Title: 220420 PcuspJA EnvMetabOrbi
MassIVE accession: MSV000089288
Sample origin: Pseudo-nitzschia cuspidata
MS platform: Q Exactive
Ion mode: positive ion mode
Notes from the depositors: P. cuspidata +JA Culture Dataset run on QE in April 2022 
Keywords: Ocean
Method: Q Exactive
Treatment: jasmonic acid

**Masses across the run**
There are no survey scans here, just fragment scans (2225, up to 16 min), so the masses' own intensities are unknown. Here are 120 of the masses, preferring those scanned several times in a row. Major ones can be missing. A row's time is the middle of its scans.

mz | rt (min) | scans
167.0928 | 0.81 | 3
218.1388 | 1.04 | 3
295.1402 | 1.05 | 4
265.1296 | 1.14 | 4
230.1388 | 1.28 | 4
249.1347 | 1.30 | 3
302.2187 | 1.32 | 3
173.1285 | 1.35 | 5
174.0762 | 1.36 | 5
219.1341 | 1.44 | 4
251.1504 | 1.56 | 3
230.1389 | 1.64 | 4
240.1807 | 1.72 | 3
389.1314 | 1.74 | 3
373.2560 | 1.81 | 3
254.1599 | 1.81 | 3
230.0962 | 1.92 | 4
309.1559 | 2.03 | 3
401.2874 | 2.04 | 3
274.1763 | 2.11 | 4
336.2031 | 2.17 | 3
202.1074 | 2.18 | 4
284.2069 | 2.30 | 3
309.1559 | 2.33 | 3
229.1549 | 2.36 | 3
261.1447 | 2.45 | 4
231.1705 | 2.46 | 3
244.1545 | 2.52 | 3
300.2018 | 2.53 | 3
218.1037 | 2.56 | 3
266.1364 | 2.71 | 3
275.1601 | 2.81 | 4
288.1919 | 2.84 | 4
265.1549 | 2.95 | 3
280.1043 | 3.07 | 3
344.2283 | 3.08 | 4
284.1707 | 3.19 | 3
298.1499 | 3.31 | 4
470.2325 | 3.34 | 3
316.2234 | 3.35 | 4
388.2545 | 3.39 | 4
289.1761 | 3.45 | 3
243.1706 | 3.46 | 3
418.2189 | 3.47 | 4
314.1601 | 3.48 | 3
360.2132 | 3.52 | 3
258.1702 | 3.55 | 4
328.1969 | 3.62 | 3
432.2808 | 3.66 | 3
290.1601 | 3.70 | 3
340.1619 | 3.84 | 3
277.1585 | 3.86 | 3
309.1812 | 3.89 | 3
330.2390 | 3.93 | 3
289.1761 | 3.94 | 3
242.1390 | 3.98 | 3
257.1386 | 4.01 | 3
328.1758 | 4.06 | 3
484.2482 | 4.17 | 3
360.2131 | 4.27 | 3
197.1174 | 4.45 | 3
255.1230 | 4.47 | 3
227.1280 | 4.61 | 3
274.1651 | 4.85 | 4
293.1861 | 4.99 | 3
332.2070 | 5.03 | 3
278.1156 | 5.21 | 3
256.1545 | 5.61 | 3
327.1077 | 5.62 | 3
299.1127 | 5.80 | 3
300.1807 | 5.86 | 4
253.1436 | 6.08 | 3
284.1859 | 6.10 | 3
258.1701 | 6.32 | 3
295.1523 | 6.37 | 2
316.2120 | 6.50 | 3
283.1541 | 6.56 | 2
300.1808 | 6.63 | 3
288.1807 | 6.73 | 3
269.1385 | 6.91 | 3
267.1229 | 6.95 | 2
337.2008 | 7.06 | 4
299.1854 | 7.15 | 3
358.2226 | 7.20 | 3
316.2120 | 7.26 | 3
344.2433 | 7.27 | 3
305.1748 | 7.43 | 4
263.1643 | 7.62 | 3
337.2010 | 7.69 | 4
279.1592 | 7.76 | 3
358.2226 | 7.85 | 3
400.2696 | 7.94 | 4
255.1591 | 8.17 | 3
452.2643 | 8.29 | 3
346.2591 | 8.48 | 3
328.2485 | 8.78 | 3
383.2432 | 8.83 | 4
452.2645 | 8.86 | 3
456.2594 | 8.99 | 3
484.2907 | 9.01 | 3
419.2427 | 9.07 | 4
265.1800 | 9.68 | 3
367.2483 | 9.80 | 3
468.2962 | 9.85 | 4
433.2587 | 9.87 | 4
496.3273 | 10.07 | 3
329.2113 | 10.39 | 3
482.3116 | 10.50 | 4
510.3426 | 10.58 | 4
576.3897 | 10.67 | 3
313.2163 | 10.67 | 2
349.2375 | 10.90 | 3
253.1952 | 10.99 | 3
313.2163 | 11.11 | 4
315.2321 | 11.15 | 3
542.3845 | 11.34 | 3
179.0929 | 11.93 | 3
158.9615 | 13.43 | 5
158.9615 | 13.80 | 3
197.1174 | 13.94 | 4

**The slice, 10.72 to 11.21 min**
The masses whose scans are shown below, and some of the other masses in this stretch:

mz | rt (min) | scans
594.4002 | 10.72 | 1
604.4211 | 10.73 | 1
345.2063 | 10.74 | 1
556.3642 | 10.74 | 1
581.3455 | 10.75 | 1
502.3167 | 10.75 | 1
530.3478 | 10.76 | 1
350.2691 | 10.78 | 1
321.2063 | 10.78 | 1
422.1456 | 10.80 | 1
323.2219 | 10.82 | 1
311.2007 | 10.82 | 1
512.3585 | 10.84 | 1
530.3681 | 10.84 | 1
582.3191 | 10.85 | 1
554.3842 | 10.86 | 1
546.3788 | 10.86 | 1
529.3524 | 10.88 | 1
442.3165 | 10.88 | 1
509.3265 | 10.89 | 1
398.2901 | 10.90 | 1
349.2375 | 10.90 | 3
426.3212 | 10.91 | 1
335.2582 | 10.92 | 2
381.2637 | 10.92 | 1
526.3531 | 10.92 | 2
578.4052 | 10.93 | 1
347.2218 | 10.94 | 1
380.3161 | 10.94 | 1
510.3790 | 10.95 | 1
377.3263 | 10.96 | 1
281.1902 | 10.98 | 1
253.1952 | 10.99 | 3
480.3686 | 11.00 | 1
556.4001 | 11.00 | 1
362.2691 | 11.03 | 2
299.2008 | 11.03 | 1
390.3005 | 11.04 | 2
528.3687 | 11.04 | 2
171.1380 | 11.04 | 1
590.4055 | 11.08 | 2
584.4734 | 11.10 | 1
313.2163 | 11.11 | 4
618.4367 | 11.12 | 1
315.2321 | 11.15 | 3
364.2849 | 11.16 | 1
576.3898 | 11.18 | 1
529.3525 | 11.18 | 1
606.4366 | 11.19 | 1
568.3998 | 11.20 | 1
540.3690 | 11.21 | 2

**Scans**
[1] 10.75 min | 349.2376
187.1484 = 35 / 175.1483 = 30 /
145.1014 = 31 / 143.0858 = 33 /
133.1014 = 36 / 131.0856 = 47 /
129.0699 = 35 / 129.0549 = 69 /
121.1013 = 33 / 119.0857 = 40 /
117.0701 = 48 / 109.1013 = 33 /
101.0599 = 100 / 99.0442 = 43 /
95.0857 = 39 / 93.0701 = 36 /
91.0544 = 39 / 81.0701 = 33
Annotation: The ion is C21H33O4+.
Annotated peaks:
  81.0701 = C6H9+
  91.0544 = C7H7+
  93.0701 = C7H9+
  95.0857 = C7H11+
  99.0442 = C5H7O2+
  101.0599 = C5H9O2+
  109.1013 = C8H13+
  117.0701 = C9H9+
  119.0857 = C9H11+
  129.0549 = C6H9O3+
  129.0699 = C10H9+
  143.0858 = C11H11+
  145.1014 = C11H13+
  175.1483 = C13H19+
  187.1484 = C14H19+

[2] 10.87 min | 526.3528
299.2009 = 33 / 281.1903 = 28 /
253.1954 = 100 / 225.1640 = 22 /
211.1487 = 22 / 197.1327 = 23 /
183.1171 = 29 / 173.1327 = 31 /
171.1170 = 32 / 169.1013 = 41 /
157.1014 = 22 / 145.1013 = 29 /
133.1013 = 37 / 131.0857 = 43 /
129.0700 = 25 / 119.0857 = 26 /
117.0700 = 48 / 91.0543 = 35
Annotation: Ion C32H48NO5+, likely [M+NH4]+ of C32H44O5; structure open.
Annotated peaks:
  91.0543 = C7H7+
  117.0700 = C9H9+
  119.0857 = C9H11+
  129.0700 = C10H9+
  145.1013 = C11H13+
  157.1014 = C12H13+
  169.1013 = C13H13+
  171.1170 = C13H15+
  173.1327 = C13H17+
  183.1171 = C14H15+
  197.1327 = C15H17+
  211.1487 = C16H19+
  225.1640 = C17H21+
  253.1954 = C19H25+
  281.1903 = C20H25O+
  299.2009 = C20H27O2+

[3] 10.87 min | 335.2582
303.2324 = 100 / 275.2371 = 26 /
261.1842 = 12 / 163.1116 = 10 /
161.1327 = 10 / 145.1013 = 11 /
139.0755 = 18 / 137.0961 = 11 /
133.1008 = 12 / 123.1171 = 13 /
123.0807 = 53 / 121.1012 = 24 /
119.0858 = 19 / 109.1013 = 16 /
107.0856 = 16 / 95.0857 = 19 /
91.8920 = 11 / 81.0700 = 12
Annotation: The ion is C21H35O3+.
Annotated peaks:
  81.0700 = C6H9+
  95.0857 = C7H11+
  107.0856 = C8H11+
  109.1013 = C8H13+
  119.0858 = C9H11+
  123.1171 = C9H15+
  137.0961 = C9H13O+
  139.0755 = C8H11O2+
  145.1013 = C11H13+
  161.1327 = C12H17+
  163.1116 = C11H15O+
  275.2371 = C19H31O+ (C2H4O2 lost)
  303.2324 = C20H31O2+ (CH4O lost)

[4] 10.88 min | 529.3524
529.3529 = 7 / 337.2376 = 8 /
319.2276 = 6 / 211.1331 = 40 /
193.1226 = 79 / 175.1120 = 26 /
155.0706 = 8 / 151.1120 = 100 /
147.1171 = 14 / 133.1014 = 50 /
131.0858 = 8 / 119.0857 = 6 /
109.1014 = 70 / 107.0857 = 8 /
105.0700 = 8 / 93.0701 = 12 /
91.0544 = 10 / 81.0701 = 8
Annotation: The ion is C32H49O6+. Likely class: Carboxylic acids and derivatives.
Annotated peaks:
  81.0701 = C6H9+
  91.0544 = C7H7+
  93.0701 = C7H9+
  105.0700 = C8H9+
  107.0857 = C8H11+
  109.1014 = C8H13+
  119.0857 = C9H11+
  147.1171 = C11H15+
  151.1120 = C10H15O+
  155.0706 = C8H11O3+
  175.1120 = C12H15O+
  193.1226 = C12H17O2+
  211.1331 = C12H19O3+
  319.2276 = C20H31O3+
  337.2376 = C20H33O4+
  529.3529 = precursor

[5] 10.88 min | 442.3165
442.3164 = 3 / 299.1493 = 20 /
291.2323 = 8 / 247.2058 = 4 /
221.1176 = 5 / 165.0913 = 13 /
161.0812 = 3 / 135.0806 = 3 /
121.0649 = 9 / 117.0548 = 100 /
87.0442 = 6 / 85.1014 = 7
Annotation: Ion C24H44NO6+, likely [M+NH4]+ of C24H40O6; structure open. Likely class: Phenol ethers.
Chance of each structure for C24H40O6 [M+NH4]+:
  CCCCCCCCCc1ccc(OCCOCCOCCOCC(=O)OC)cc1: 0.43
  CCCCCCC(C)(C)c1ccc(OCCOCCOCCOCC(=O)OC)cc1 (in silico): 0.04
  not listed: 0.53
Annotated peaks:
  85.1014 = C6H13+
  87.0442 = C4H7O2+
  117.0548 = C5H9O3+
  121.0649 = C8H9O+
  165.0913 = C10H13O2+
  221.1176 = C13H17O3+
  291.2323 = C19H31O2+
  299.1493 = C15H23O6+
  442.3164 = precursor

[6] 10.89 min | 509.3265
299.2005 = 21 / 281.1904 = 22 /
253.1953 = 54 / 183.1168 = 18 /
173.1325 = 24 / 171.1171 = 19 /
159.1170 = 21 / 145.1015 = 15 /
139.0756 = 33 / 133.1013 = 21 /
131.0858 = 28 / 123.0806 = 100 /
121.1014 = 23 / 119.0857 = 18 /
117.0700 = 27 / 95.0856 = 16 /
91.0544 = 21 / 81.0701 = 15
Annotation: Appears at about the same time as scan 2, and the two masses fit one molecule, C32H44O5, as [M+NH4]+ there and [M+H]+ here. That would make the ion C32H45O5+.
Annotated peaks:
  81.0701 = C6H9+
  91.0544 = C7H7+
  95.0856 = C7H11+
  117.0700 = C9H9+
  119.0857 = C9H11+
  139.0756 = C8H11O2+
  145.1015 = C11H13+
  159.1170 = C12H15+
  171.1171 = C13H15+
  173.1325 = C13H17+
  183.1168 = C14H15+
  253.1953 = C19H25+
  281.1904 = C20H25O+
  299.2005 = C20H27O2+

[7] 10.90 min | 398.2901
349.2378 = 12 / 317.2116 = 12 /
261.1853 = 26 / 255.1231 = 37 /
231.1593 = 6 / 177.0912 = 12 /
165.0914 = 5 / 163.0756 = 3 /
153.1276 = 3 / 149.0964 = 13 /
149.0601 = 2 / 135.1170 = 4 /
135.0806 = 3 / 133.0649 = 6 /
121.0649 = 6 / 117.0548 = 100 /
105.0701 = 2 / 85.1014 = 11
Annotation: Ion C22H40NO5+, likely [M+NH4]+ of C22H36O5; structure open.
Annotated peaks:
  85.1014 = C6H13+
  117.0548 = C5H9O3+
  121.0649 = C8H9O+
  133.0649 = C9H9O+
  149.0964 = C10H13O+
  165.0914 = C10H13O2+
  177.0912 = C11H13O2+
  231.1593 = C12H23O4+
  255.1231 = C13H19O5+
  317.2116 = C20H29O3+
  349.2378 = C21H33O4+

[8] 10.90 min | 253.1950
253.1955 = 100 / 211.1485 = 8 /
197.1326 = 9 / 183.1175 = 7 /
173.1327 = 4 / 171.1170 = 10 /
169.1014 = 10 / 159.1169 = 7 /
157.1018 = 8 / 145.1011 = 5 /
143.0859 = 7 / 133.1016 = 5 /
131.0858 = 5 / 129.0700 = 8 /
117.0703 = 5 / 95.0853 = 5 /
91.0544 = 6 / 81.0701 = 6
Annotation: The ion is C19H25+.
Annotated peaks:
  81.0701 = C6H9+
  91.0544 = C7H7+
  95.0853 = C7H11+
  117.0703 = C9H9+
  129.0700 = C10H9+
  143.0859 = C11H11+
  145.1011 = C11H13+
  157.1018 = C12H13+ (C7H12 lost)
  159.1169 = C12H15+ (C7H10 lost)
  169.1014 = C13H13+ (C6H12 lost)
  171.1170 = C13H15+ (C6H10 lost)
  173.1327 = C13H17+ (C6H8 lost)
  183.1175 = C14H15+ (C5H10 lost)
  197.1326 = C15H17+ (C4H8 lost)
  211.1485 = C16H19+ (C3H6 lost)
  253.1955 = precursor

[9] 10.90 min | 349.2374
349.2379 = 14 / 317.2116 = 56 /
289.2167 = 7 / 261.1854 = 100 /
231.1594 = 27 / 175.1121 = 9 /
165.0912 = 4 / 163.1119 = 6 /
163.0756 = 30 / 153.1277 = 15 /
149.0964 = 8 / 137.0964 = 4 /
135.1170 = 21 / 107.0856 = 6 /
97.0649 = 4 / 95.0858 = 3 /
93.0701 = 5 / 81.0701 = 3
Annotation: The ion is C21H33O4+.
Annotated peaks:
  93.0701 = C7H9+
  107.0856 = C8H11+
  135.1170 = C10H15+
  149.0964 = C10H13O+
  153.1277 = C10H17O+
  163.0756 = C10H11O2+
  163.1119 = C11H15O+
  165.0912 = C10H13O2+
  175.1121 = C12H15O+
  231.1594 = C12H23O4+
  261.1854 = C17H25O2+ (C4H8O2 lost)
  289.2167 = C19H29O2+ (C2H4O2 lost)
  317.2116 = C20H29O3+ (CH4O lost)
  349.2379 = precursor

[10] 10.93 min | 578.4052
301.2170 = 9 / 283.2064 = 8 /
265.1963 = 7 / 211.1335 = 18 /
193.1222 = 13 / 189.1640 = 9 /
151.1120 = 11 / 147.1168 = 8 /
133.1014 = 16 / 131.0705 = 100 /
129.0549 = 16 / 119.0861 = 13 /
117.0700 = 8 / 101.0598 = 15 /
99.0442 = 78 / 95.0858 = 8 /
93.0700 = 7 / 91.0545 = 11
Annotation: Best ion formula, uncertain: C33H56NO7+.
Annotated peaks:
  91.0545 = C7H7+
  93.0700 = C7H9+
  95.0858 = C7H11+
  99.0442 = C5H7O2+
  101.0598 = C5H9O2+
  117.0700 = C9H9+
  119.0861 = C9H11+
  129.0549 = C6H9O3+
  131.0705 = C6H11O3+
  147.1168 = C11H15+
  151.1120 = C10H15O+
  189.1640 = C14H21+
  193.1222 = C12H17O2+
  211.1335 = C12H19O3+
  265.1963 = C20H25+
  283.2064 = C20H27O+
  301.2170 = C20H29O2+

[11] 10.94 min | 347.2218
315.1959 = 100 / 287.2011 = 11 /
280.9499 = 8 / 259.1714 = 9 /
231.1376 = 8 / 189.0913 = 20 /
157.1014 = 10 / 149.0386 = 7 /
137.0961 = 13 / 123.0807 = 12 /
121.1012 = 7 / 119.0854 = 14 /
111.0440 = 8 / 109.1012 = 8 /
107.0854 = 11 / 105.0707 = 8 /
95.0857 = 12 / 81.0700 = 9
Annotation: The ion is C21H31O4+.
Chance of each structure for C21H30O4 [M+H]+:
  COC1OCC23CCC(C)C(C)(CCC4=CCOC4=O)C2CC=CC13: 0.25
  COC(=O)C=C1CCC2C(CC(=O)C3C(C)(C)C(=O)CCC23C)C1C: 0.06
  Clerodermic acid methyl ester, COC(=O)C1=CCCC2C1(C)CCC(C)C2(C)CCC1=CC(=O)OC1: 0.06
  C=C1CCCC2C1(C)C(=O)CC(C)C2(C)CCC1=CC(OC)OC1=O: 0.05
  not listed: 0.58
Annotated peaks:
  81.0700 = C6H9+
  95.0857 = C7H11+
  105.0707 = C8H9+
  107.0854 = C8H11+
  109.1012 = C8H13+
  111.0440 = C6H7O2+
  119.0854 = C9H11+
  137.0961 = C9H13O+
  157.1014 = C12H13+
  189.0913 = C12H13O2+
  231.1376 = C15H19O2+
  287.2011 = C19H27O2+ (C2H4O2 lost)
  315.1959 = C20H27O3+ (CH4O lost)

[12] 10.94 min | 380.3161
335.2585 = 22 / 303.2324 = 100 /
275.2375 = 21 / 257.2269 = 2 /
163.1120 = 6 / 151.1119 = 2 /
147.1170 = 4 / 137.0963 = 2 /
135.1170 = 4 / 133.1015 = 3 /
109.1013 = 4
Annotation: The ion is C23H42NO3+.
Annotated peaks:
  109.1013 = C8H13+
  135.1170 = C10H15+
  147.1170 = C11H15+
  163.1120 = C11H15O+
  275.2375 = C19H31O+
  303.2324 = C20H31O2+
  335.2585 = C21H35O3+ (C2H7N lost)

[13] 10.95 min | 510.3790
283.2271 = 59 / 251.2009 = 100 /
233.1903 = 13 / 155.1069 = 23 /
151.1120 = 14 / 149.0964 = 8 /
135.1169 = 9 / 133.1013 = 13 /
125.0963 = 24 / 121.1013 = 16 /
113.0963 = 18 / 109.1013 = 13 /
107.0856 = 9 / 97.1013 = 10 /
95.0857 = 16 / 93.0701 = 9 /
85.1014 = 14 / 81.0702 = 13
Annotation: The ion is C29H52NO6+.
Annotated peaks:
  81.0702 = C6H9+
  85.1014 = C6H13+
  93.0701 = C7H9+
  95.0857 = C7H11+
  97.1013 = C7H13+
  107.0856 = C8H11+
  109.1013 = C8H13+
  113.0963 = C7H13O+
  125.0963 = C8H13O+
  135.1169 = C10H15+
  149.0964 = C10H13O+
  151.1120 = C10H15O+
  155.1069 = C9H15O2+
  233.1903 = C16H25O+
  251.2009 = C16H27O2+
  283.2271 = C17H31O3+

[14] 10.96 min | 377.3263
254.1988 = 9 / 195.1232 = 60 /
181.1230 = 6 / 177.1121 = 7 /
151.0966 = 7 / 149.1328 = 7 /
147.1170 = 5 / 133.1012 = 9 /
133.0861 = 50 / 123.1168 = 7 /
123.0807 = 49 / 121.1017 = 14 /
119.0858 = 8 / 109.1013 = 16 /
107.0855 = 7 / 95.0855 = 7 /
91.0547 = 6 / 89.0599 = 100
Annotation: Ion C21H45O5+, likely [M+H]+ of C21H44O5; structure open. Likely class: Organooxygen compounds.
Chance of each structure for C21H44O5 [M+H]+:
  2-[2-[2-(2-tridecoxyethoxy)ethoxy]ethoxy]ethanol, CCCCCCCCCCCCCOCCOCCOCCOCCO: 0.51
  not listed: 0.49
Annotated peaks:
  91.0547 = C7H7+
  95.0855 = C7H11+
  107.0855 = C8H11+
  109.1013 = C8H13+
  119.0858 = C9H11+
  123.1168 = C9H15+
  147.1170 = C11H15+
  149.1328 = C11H17+
  151.0966 = C6H15O4+
  181.1230 = C11H17O2+
  195.1232 = C8H19O5+

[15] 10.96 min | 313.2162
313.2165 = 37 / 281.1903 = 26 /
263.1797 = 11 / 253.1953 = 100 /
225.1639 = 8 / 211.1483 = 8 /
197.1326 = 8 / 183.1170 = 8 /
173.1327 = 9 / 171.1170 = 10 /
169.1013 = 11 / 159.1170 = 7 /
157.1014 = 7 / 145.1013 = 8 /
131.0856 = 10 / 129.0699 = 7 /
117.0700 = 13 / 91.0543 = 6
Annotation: The ion is C21H29O2+.
Annotated peaks:
  91.0543 = C7H7+
  117.0700 = C9H9+
  129.0699 = C10H9+
  145.1013 = C11H13+
  157.1014 = C12H13+
  159.1170 = C12H15+
  169.1013 = C13H13+
  171.1170 = C13H15+
  173.1327 = C13H17+
  183.1170 = C14H15+
  197.1326 = C15H17+
  211.1483 = C16H19+
  225.1639 = C17H21+ (C4H8O2 lost)
  253.1953 = C19H25+ (C2H4O2 lost)
  263.1797 = C20H23+
  281.1903 = C20H25O+ (CH4O lost)
  313.2165 = precursor

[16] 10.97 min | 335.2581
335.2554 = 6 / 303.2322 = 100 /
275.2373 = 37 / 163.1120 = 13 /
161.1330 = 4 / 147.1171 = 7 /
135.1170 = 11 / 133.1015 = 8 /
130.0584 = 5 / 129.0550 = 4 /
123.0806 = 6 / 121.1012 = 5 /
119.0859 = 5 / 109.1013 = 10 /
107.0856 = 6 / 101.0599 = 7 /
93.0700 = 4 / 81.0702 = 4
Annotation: The ion is C21H35O3+.
Annotated peaks:
  93.0700 = C7H9+
  101.0599 = C5H9O2+
  107.0856 = C8H11+
  109.1013 = C8H13+
  119.0859 = C9H11+
  129.0550 = C6H9O3+
  135.1170 = C10H15+
  147.1171 = C11H15+
  163.1120 = C11H15O+
  275.2373 = C19H31O+ (C2H4O2 lost)
  303.2322 = C20H31O2+ (CH4O lost)
  335.2554 = precursor

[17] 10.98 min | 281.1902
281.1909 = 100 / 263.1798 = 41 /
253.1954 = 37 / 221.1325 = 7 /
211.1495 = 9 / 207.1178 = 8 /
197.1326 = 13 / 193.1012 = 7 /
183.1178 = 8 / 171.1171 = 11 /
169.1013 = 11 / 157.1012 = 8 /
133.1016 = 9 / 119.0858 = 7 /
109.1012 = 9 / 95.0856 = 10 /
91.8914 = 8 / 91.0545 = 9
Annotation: The ion is C20H25O+.
Annotated peaks:
  91.0545 = C7H7+
  95.0856 = C7H11+
  109.1012 = C8H13+
  119.0858 = C9H11+
  157.1012 = C12H13+
  169.1013 = C13H13+
  171.1171 = C13H15+
  183.1178 = C14H15+ (C6H10O lost)
  193.1012 = C15H13+ (C5H12O lost)
  197.1326 = C15H17+ (C5H8O lost)
  207.1178 = C16H15+ (C4H10O lost)
  221.1325 = C17H17+ (C3H8O lost)
  253.1954 = C19H25+ (CO lost)
  263.1798 = C20H23+ (H2O lost)
  281.1909 = precursor

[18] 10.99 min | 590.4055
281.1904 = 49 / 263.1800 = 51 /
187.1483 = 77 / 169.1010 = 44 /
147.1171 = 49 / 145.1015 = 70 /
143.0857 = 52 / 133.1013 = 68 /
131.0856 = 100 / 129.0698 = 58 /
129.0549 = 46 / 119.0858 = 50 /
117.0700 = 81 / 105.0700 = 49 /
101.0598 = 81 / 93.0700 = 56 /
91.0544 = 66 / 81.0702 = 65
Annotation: Best ion formula, uncertain: C34H56NO7+.
Annotated peaks:
  81.0702 = C6H9+
  91.0544 = C7H7+
  93.0700 = C7H9+
  101.0598 = C5H9O2+
  105.0700 = C8H9+
  117.0700 = C9H9+
  119.0858 = C9H11+
  129.0549 = C6H9O3+
  129.0698 = C10H9+
  143.0857 = C11H11+
  145.1015 = C11H13+
  147.1171 = C11H15+
  169.1010 = C13H13+
  187.1483 = C14H19+
  263.1800 = C20H23+
  281.1904 = C20H25O+

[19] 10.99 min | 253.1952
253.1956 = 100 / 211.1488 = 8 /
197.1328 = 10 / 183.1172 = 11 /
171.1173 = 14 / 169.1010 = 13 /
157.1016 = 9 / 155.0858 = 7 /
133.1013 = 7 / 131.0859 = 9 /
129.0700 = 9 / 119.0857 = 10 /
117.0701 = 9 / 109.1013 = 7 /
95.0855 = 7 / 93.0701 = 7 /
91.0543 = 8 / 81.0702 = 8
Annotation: The ion is C19H25+.
Annotated peaks:
  81.0702 = C6H9+
  91.0543 = C7H7+
  93.0701 = C7H9+
  95.0855 = C7H11+
  109.1013 = C8H13+
  117.0701 = C9H9+
  119.0857 = C9H11+
  129.0700 = C10H9+
  155.0858 = C12H11+ (C7H14 lost)
  157.1016 = C12H13+ (C7H12 lost)
  169.1010 = C13H13+ (C6H12 lost)
  171.1173 = C13H15+ (C6H10 lost)
  183.1172 = C14H15+ (C5H10 lost)
  197.1328 = C15H17+ (C4H8 lost)
  211.1488 = C16H19+ (C3H6 lost)
  253.1956 = precursor

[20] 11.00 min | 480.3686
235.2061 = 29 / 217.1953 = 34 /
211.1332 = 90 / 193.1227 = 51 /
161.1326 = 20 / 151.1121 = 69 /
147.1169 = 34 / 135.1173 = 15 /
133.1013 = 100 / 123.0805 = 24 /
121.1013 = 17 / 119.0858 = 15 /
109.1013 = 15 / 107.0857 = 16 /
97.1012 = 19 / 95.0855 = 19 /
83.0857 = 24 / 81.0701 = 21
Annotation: Best ion formula, uncertain: C28H50NO5+.
Annotated peaks:
  81.0701 = C6H9+
  83.0857 = C6H11+
  95.0855 = C7H11+
  97.1012 = C7H13+
  107.0857 = C8H11+
  109.1013 = C8H13+
  119.0858 = C9H11+
  135.1173 = C10H15+
  147.1169 = C11H15+
  151.1121 = C10H15O+
  161.1326 = C12H17+
  193.1227 = C12H17O2+
  211.1332 = C12H19O3+
  217.1953 = C16H25+
  235.2061 = C16H27O+

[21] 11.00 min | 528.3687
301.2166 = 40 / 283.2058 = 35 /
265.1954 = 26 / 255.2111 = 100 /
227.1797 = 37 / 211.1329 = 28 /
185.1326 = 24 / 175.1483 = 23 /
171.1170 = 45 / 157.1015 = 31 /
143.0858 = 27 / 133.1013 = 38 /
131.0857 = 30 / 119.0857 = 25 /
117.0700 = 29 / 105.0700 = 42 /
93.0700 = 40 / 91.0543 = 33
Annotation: The ion is C32H50NO5+.
Annotated peaks:
  91.0543 = C7H7+
  93.0700 = C7H9+
  105.0700 = C8H9+
  117.0700 = C9H9+
  119.0857 = C9H11+
  143.0858 = C11H11+
  157.1015 = C12H13+
  171.1170 = C13H15+
  175.1483 = C13H19+
  185.1326 = C14H17+
  211.1329 = C12H19O3+
  227.1797 = C17H23+
  255.2111 = C19H27+
  265.1954 = C20H25+
  283.2058 = C20H27O+
  301.2166 = C20H29O2+

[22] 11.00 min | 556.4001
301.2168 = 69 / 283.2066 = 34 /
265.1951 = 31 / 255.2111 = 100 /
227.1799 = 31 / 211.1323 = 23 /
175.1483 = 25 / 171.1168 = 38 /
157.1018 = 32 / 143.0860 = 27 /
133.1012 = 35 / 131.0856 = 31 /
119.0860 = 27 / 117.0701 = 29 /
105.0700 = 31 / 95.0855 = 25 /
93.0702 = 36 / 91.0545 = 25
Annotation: Best ion formula, uncertain: C34H54NO5+.
Annotated peaks:
  91.0545 = C7H7+
  93.0702 = C7H9+
  95.0855 = C7H11+
  105.0700 = C8H9+
  117.0701 = C9H9+
  119.0860 = C9H11+
  143.0860 = C11H11+
  157.1018 = C12H13+
  171.1168 = C13H15+
  175.1483 = C13H19+
  211.1323 = C12H19O3+
  227.1799 = C17H23+
  255.2111 = C19H27+
  265.1951 = C20H25+
  283.2066 = C20H27O+
  301.2168 = C20H29O2+

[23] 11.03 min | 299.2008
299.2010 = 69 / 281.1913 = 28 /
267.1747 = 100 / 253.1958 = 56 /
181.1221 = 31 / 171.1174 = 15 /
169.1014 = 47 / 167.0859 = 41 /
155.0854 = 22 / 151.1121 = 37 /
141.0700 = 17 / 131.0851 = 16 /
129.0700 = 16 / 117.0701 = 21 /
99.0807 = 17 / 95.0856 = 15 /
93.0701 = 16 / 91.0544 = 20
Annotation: The ion is C20H27O2+.
Annotated peaks:
  91.0544 = C7H7+
  93.0701 = C7H9+
  95.0856 = C7H11+
  99.0807 = C6H11O+
  117.0701 = C9H9+
  129.0700 = C10H9+
  141.0700 = C11H9+
  151.1121 = C10H15O+
  155.0854 = C12H11+
  167.0859 = C13H11+
  169.1014 = C13H13+
  171.1174 = C13H15+
  181.1221 = C11H17O2+
  253.1958 = C19H25+ (CH2O2 lost)
  267.1747 = C19H23O+ (CH4O lost)
  281.1913 = C20H25O+ (H2O lost)
  299.2010 = precursor

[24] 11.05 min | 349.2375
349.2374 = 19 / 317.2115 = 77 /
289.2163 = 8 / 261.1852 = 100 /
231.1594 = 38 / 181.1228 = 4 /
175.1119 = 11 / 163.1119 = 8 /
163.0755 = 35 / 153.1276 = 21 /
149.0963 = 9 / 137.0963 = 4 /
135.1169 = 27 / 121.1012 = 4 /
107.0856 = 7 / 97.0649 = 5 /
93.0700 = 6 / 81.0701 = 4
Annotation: Ion C21H33O4+, likely [M+H]+ of C21H32O4; structure open.
Annotated peaks:
  93.0700 = C7H9+
  97.0649 = C6H9O+
  107.0856 = C8H11+
  135.1169 = C10H15+
  149.0963 = C10H13O+
  153.1276 = C10H17O+
  163.0755 = C10H11O2+
  163.1119 = C11H15O+
  175.1119 = C12H15O+
  231.1594 = C12H23O4+
  261.1852 = C17H25O2+ (C4H8O2 lost)
  289.2163 = C19H29O2+ (C2H4O2 lost)
  317.2115 = C20H29O3+ (CH4O lost)
  349.2374 = precursor

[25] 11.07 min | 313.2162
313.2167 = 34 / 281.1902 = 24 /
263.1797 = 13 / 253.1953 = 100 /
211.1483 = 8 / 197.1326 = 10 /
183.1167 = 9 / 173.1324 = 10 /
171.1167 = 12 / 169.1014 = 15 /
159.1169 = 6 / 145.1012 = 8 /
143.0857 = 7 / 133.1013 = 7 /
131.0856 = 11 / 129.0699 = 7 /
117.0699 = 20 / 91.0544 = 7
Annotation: The ion is C21H29O2+.
Annotated peaks:
  91.0544 = C7H7+
  117.0699 = C9H9+
  129.0699 = C10H9+
  143.0857 = C11H11+
  145.1012 = C11H13+
  159.1169 = C12H15+
  169.1014 = C13H13+
  171.1167 = C13H15+
  173.1324 = C13H17+
  183.1167 = C14H15+
  197.1326 = C15H17+
  211.1483 = C16H19+
  253.1953 = C19H25+ (C2H4O2 lost)
  263.1797 = C20H23+
  281.1902 = C20H25O+ (CH4O lost)
  313.2167 = precursor

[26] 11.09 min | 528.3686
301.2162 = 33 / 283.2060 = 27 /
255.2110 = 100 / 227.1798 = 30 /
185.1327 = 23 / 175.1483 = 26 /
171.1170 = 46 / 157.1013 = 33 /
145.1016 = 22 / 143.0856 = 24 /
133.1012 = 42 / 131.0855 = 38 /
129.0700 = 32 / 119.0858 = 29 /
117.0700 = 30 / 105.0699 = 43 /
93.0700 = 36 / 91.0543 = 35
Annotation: The ion is C32H50NO5+.
Annotated peaks:
  91.0543 = C7H7+
  93.0700 = C7H9+
  105.0699 = C8H9+
  117.0700 = C9H9+
  119.0858 = C9H11+
  129.0700 = C10H9+
  143.0856 = C11H11+
  145.1016 = C11H13+
  157.1013 = C12H13+
  171.1170 = C13H15+
  175.1483 = C13H19+
  185.1327 = C14H17+
  227.1798 = C17H23+
  255.2110 = C19H27+
  283.2060 = C20H27O+
  301.2162 = C20H29O2+

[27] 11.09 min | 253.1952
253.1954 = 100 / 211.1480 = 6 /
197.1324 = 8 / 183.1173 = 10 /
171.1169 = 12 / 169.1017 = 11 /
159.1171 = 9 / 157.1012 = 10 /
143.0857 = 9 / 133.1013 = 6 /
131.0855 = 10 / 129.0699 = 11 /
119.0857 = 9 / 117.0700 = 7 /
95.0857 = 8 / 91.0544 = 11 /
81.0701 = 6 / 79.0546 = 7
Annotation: The ion is C19H25+. May be an in-source fragment.
Annotated peaks:
  79.0546 = C6H7+
  81.0701 = C6H9+
  91.0544 = C7H7+
  95.0857 = C7H11+
  117.0700 = C9H9+
  119.0857 = C9H11+
  129.0699 = C10H9+
  143.0857 = C11H11+
  157.1012 = C12H13+ (C7H12 lost)
  159.1171 = C12H15+ (C7H10 lost)
  169.1017 = C13H13+ (C6H12 lost)
  171.1169 = C13H15+ (C6H10 lost)
  183.1173 = C14H15+ (C5H10 lost)
  197.1324 = C15H17+ (C4H8 lost)
  211.1480 = C16H19+ (C3H6 lost)
  253.1954 = precursor

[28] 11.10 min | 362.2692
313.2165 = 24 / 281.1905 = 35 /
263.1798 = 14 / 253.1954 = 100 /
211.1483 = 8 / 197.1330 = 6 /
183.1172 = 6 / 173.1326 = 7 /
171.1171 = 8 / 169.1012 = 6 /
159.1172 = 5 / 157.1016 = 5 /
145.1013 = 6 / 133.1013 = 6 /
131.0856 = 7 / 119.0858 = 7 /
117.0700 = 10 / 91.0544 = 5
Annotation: The ion is C22H36NO3+.
Annotated peaks:
  91.0544 = C7H7+
  117.0700 = C9H9+
  119.0858 = C9H11+
  145.1013 = C11H13+
  157.1016 = C12H13+
  159.1172 = C12H15+
  169.1012 = C13H13+
  171.1171 = C13H15+
  173.1326 = C13H17+
  183.1172 = C14H15+
  197.1330 = C15H17+
  253.1954 = C19H25+
  263.1798 = C20H23+
  281.1905 = C20H25O+
  313.2165 = C21H29O2+

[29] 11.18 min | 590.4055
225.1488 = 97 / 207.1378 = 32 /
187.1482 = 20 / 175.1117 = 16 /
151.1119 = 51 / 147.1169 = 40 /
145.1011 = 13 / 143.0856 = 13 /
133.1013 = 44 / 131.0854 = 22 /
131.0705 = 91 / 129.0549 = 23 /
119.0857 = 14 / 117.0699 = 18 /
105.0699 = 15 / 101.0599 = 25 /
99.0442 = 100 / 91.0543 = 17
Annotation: The ion is C34H56NO7+.
Annotated peaks:
  91.0543 = C7H7+
  99.0442 = C5H7O2+
  101.0599 = C5H9O2+
  105.0699 = C8H9+
  117.0699 = C9H9+
  119.0857 = C9H11+
  129.0549 = C6H9O3+
  131.0705 = C6H11O3+
  143.0856 = C11H11+
  145.1011 = C11H13+
  147.1169 = C11H15+
  151.1119 = C10H15O+
  175.1117 = C12H15O+
  187.1482 = C14H19+
  207.1378 = C13H19O2+
  225.1488 = C13H21O3+

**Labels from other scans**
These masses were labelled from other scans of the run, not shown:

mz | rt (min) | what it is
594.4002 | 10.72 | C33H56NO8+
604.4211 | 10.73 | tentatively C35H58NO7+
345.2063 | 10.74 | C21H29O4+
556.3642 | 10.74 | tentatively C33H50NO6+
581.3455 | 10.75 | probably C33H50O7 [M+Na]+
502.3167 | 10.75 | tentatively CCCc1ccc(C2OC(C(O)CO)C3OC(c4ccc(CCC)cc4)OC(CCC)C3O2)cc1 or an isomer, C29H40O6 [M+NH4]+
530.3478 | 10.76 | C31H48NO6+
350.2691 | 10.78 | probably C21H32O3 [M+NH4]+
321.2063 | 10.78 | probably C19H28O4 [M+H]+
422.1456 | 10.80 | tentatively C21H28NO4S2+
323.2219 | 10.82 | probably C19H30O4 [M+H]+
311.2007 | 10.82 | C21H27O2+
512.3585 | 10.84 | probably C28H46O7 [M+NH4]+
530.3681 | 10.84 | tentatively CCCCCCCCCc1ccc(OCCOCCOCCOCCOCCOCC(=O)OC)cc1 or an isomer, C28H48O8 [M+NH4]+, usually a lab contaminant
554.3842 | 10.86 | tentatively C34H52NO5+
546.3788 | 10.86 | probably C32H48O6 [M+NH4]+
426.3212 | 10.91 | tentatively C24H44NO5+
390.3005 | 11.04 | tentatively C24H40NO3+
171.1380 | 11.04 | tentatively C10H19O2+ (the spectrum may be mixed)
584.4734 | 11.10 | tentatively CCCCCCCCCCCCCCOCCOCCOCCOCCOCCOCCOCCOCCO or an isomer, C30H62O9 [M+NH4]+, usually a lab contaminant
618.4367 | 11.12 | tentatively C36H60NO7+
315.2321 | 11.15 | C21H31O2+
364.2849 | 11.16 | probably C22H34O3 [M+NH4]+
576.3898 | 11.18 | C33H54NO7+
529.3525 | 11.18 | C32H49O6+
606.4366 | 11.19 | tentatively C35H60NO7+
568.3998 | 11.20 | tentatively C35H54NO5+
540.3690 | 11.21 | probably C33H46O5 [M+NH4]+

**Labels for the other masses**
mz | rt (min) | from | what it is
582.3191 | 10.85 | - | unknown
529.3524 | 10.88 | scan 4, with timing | probably [M+H]+ of the molecule that gives 546.3788 (C32H48O6)
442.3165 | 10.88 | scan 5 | probably C24H40O6 [M+NH4]+
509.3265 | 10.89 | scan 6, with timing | probably [M+H]+ of the molecule that gives 526.3531 (C32H44O5)
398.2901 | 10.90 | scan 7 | probably C22H36O5 [M+NH4]+
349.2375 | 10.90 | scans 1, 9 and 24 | probably C21H32O4 [M+H]+
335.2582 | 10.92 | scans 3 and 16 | C21H35O3+
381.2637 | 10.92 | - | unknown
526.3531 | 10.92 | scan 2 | probably C32H44O5 [M+NH4]+
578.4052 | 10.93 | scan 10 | tentatively C33H56NO7+
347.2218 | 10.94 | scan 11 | C21H31O4+
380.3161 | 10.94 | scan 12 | C23H42NO3+
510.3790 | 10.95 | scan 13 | C29H52NO6+
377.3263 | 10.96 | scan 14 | probably C21H44O5 [M+H]+
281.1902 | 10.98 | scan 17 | C20H25O+
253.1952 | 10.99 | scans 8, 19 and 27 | C19H25+
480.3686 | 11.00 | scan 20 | tentatively C28H50NO5+
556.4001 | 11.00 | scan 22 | tentatively C34H54NO5+
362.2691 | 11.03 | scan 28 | C22H36NO3+
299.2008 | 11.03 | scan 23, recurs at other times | C20H27O2+ (perhaps background, or a peak's tail)
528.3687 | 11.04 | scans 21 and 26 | C32H50NO5+
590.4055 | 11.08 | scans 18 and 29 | tentatively C34H56NO7+
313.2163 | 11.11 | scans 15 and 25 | C21H29O2+

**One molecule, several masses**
- At 10.86 min, 2 masses probably come from one molecule, C32H48O6: 546.3788 [M+NH4]+ and 529.3524 [M+H]+.
- At 10.92 min, 2 masses probably come from one molecule, C32H44O5: 526.3531 [M+NH4]+ and 509.3265 [M+H]+.